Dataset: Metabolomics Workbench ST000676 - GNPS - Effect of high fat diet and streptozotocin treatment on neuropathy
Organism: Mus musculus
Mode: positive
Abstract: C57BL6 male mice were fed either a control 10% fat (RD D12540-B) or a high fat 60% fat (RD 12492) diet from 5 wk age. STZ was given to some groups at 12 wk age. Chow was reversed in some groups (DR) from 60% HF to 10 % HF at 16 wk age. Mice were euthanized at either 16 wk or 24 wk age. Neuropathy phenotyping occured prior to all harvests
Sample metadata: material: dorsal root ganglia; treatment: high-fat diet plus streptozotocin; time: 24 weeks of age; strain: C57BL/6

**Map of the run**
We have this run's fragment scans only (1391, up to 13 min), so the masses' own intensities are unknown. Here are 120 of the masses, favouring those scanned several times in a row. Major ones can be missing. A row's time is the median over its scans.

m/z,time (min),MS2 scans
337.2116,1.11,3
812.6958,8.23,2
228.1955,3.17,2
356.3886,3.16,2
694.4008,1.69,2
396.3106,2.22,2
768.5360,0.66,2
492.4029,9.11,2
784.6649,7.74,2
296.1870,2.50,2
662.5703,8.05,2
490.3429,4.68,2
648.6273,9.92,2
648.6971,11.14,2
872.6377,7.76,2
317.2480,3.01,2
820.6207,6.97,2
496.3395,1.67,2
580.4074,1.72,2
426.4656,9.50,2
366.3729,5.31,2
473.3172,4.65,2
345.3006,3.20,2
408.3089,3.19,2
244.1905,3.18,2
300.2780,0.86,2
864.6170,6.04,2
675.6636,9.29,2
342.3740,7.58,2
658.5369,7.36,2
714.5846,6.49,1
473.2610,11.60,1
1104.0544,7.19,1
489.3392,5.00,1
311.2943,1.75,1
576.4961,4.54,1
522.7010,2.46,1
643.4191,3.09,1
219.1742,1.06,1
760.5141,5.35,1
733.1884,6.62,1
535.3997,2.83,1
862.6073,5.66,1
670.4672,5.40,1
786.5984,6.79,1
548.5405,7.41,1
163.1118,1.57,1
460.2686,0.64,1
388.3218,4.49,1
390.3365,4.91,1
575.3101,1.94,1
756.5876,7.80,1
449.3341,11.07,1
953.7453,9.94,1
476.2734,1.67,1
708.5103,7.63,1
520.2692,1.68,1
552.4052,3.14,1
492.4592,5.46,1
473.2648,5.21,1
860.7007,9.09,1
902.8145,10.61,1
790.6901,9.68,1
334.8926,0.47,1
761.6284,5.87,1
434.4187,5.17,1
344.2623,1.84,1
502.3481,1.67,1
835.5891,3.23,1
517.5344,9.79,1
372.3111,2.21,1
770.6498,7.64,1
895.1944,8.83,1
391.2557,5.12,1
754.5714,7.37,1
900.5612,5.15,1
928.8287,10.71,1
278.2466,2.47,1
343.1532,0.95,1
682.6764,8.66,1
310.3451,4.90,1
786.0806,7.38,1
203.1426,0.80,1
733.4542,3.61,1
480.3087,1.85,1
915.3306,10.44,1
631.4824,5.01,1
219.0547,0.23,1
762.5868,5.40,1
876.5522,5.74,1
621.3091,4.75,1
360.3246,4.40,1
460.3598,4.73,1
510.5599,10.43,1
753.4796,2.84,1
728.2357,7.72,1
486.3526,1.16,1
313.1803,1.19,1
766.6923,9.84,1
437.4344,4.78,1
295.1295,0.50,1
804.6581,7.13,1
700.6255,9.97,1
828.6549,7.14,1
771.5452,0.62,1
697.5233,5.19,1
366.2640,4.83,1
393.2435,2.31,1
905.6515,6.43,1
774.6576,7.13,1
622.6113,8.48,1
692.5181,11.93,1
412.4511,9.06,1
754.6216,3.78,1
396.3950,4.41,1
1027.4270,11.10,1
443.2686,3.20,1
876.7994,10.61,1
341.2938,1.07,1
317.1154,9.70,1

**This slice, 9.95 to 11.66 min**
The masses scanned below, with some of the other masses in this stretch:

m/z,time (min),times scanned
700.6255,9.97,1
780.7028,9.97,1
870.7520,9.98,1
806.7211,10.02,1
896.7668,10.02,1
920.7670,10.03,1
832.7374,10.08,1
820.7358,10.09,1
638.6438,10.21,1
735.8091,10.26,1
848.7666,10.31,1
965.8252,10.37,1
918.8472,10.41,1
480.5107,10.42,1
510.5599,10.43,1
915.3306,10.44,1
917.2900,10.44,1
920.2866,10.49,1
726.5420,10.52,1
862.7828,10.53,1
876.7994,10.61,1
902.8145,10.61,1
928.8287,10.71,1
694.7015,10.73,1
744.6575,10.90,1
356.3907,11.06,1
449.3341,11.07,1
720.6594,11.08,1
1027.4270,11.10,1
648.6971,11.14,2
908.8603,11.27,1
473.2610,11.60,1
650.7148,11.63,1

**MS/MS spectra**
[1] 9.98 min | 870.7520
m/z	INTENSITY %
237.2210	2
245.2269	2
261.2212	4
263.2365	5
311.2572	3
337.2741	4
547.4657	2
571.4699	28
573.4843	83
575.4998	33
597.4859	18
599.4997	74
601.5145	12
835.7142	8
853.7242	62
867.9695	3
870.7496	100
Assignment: triacylglycerol; TG 52:5; C55H96O6; [M+NH4]+. Only the total of carbons and double bonds is known.
Fragment ions: 870.7496 C55H100NO6+ precursor; 853.7242 C55H97O6+; 835.7142 C55H95O5+; 599.4997 C39H67O4+; 597.4859 C39H65O4+; 575.4998 C37H67O4+; 573.4843 C37H65O4+; 571.4699 C37H63O4+; 337.2741 C21H37O3+; 263.2365 C18H31O+; 261.2212 C18H29O+

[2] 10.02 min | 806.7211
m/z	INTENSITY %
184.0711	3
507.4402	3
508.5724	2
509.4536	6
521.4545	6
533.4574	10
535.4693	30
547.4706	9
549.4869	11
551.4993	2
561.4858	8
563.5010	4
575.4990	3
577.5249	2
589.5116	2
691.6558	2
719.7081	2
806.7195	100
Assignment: triacylglycerol; TG 47:2; C50H92O6; [M+NH4]+.
Fragment ions: 806.7195 C50H96NO6+ precursor; 691.6558 C45H87O4+; 563.5010 C36H67O4+; 561.4858 C36H65O4+; 549.4869 C35H65O4+; 547.4706 C35H63O4+; 535.4693 C34H63O4+; 533.4574 C34H61O4+; 521.4545 C33H61O4+; 509.4536 C32H61O4+; 507.4402 C32H59O4+

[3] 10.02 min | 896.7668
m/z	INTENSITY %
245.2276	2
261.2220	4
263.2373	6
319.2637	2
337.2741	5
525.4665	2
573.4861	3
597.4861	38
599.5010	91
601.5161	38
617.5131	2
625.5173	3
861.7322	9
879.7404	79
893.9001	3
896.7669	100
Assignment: [M+NH4]+ of TG 54:6, C57H98O6 (rule-based lipid annotation).
Fragment ions: 896.7669 C57H102NO6+ precursor; 879.7404 C57H99O6+; 861.7322 C57H97O5+; 601.5161 C39H69O4+; 599.5010 C39H67O4+; 597.4861 C39H65O4+; 337.2741 C21H37O3+; 263.2373 C18H31O+; 261.2220 C18H29O+

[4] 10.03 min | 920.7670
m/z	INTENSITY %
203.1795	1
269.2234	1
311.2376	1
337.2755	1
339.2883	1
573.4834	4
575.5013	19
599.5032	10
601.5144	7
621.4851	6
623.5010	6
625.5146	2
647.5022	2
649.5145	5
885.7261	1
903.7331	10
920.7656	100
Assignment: Composition C59H102NO6+; not identified further.
Fragment ions: 920.7656 C59H102NO6+ precursor; 647.5022 C43H67O4+; 623.5010 C41H67O4+; 621.4851 C41H65O4+; 599.5032 C39H67O4+; 575.5013 C37H67O4+; 339.2883 C21H39O3+; 337.2755 C21H37O3+; 311.2376 C22H31O+

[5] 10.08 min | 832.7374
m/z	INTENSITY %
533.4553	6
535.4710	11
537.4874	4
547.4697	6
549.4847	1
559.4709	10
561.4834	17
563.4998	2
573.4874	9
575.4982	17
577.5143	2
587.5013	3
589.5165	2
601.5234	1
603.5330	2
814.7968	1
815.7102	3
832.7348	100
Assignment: Level 3: TG 49:3 | C52H94O6 | [M+NH4]+.
Fragment ions: 832.7348 C52H98NO6+ precursor; 815.7102 C52H95O6+; 603.5330 C39H71O4+; 601.5234 C39H69O4+; 589.5165 C38H69O4+; 587.5013 C38H67O4+; 573.4874 C37H65O4+; 563.4998 C36H67O4+; 559.4709 C36H63O4+; 549.4847 C35H65O4+; 547.4697 C35H63O4+; 537.4874 C34H65O4+; 535.4710 C34H63O4+; 533.4553 C34H61O4+

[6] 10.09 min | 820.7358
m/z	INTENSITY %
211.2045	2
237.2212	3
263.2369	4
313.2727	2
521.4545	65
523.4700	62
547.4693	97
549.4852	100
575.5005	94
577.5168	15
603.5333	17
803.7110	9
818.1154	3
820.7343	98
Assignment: Level 3: TG 48:2 | C51H94O6 | [M+NH4]+.
Fragment ions: 820.7343 C51H98NO6+ precursor; 803.7110 C51H95O6+; 603.5333 C39H71O4+; 577.5168 C37H69O4+; 575.5005 C37H67O4+; 549.4852 C35H65O4+; 547.4693 C35H63O4+; 523.4700 C33H63O4+; 521.4545 C33H61O4+; 263.2369 C18H31O+

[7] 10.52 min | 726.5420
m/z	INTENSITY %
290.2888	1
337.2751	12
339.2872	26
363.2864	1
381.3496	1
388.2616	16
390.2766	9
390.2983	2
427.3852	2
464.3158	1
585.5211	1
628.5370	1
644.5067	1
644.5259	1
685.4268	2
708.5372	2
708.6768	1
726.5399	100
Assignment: Composition C41H77NO7P+; not identified further. Class: Glycerophospholipids.
Fragment ions: 726.5399 C41H77NO7P+ precursor; 708.5372 C41H75NO6P+; 390.2766 C20H41NO4P+; 339.2872 C21H39O3+; 337.2751 C21H37O3+

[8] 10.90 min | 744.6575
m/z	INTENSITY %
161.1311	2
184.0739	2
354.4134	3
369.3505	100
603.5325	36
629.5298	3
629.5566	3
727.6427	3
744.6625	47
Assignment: Probably CE 24:5, C51H82O2, as [M+NH4]+.
Fragment ions: 744.6625 C51H86NO2+ precursor; 369.3505 C27H45+

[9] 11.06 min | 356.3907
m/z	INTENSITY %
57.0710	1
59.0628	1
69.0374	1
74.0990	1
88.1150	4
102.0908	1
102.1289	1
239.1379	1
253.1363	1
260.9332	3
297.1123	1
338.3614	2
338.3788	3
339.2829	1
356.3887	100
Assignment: Best ion formula, uncertain: C23H50NO+. May be an in-source fragment.

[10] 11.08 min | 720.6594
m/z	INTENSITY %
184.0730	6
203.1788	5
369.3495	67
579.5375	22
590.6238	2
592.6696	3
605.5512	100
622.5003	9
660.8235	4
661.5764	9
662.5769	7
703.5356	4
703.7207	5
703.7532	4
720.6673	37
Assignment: Composition C49H86NO2+; not identified further.
Fragment ions: 720.6673 C49H86NO2+ precursor; 605.5512 C42H71NO+•; 579.5375 C40H69NO+•; 369.3495 C27H45+; 203.1788 C15H23+

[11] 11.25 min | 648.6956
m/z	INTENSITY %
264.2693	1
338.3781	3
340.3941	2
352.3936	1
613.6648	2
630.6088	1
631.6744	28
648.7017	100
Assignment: Composition C44H90NO+; not identified further.
Fragment ions: 648.7017 C44H90NO+ precursor; 631.6744 C44H87O+; 613.6648 C44H85+; 340.3941 C23H50N+; 338.3781 C23H48N+

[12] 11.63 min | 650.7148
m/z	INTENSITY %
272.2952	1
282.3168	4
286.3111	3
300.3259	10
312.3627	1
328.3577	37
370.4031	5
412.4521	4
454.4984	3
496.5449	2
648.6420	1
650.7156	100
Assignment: Best ion formula, uncertain: C44H92NO+.
Fragment ions: 650.7156 C44H92NO+ precursor; 496.5449 C33H70NO+; 454.4984 C30H64NO+; 412.4521 C27H58NO+; 370.4031 C24H52NO+; 328.3577 C21H46NO+; 300.3259 C19H42NO+; 286.3111 C18H40NO+; 282.3168 C19H40N+

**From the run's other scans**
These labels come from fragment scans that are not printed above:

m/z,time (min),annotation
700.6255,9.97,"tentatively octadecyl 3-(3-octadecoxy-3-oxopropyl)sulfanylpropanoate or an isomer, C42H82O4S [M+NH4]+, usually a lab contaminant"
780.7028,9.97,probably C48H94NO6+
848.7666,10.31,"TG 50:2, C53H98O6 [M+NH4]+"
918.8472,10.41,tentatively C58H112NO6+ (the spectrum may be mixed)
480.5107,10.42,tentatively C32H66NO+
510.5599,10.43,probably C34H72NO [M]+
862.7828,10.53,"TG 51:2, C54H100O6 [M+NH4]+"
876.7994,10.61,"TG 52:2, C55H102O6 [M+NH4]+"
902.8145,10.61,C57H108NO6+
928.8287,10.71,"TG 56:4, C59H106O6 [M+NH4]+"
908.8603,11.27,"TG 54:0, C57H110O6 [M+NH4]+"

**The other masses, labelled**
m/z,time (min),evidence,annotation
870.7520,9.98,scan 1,"TG 52:5, C55H96O6 [M+NH4]+"
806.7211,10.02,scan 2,"TG 47:2, C50H92O6 [M+NH4]+"
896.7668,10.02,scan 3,"TG 54:6, C57H98O6 [M+NH4]+"
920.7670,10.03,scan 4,C59H102NO6+
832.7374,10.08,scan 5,"TG 49:3, C52H94O6 [M+NH4]+"
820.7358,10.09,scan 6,"TG 48:2, C51H94O6 [M+NH4]+"
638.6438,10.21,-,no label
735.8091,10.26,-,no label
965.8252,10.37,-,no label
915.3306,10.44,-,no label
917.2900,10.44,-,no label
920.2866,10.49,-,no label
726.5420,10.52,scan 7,C41H77NO7P+
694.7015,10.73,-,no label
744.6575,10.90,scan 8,"likely CE 24:5, C51H82O2 [M+NH4]+"
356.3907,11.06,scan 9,tentatively C23H50NO+
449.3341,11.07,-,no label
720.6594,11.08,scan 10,C49H86NO2+
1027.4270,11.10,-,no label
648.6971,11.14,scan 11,C44H90NO+
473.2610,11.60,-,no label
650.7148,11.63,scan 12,tentatively C44H92NO+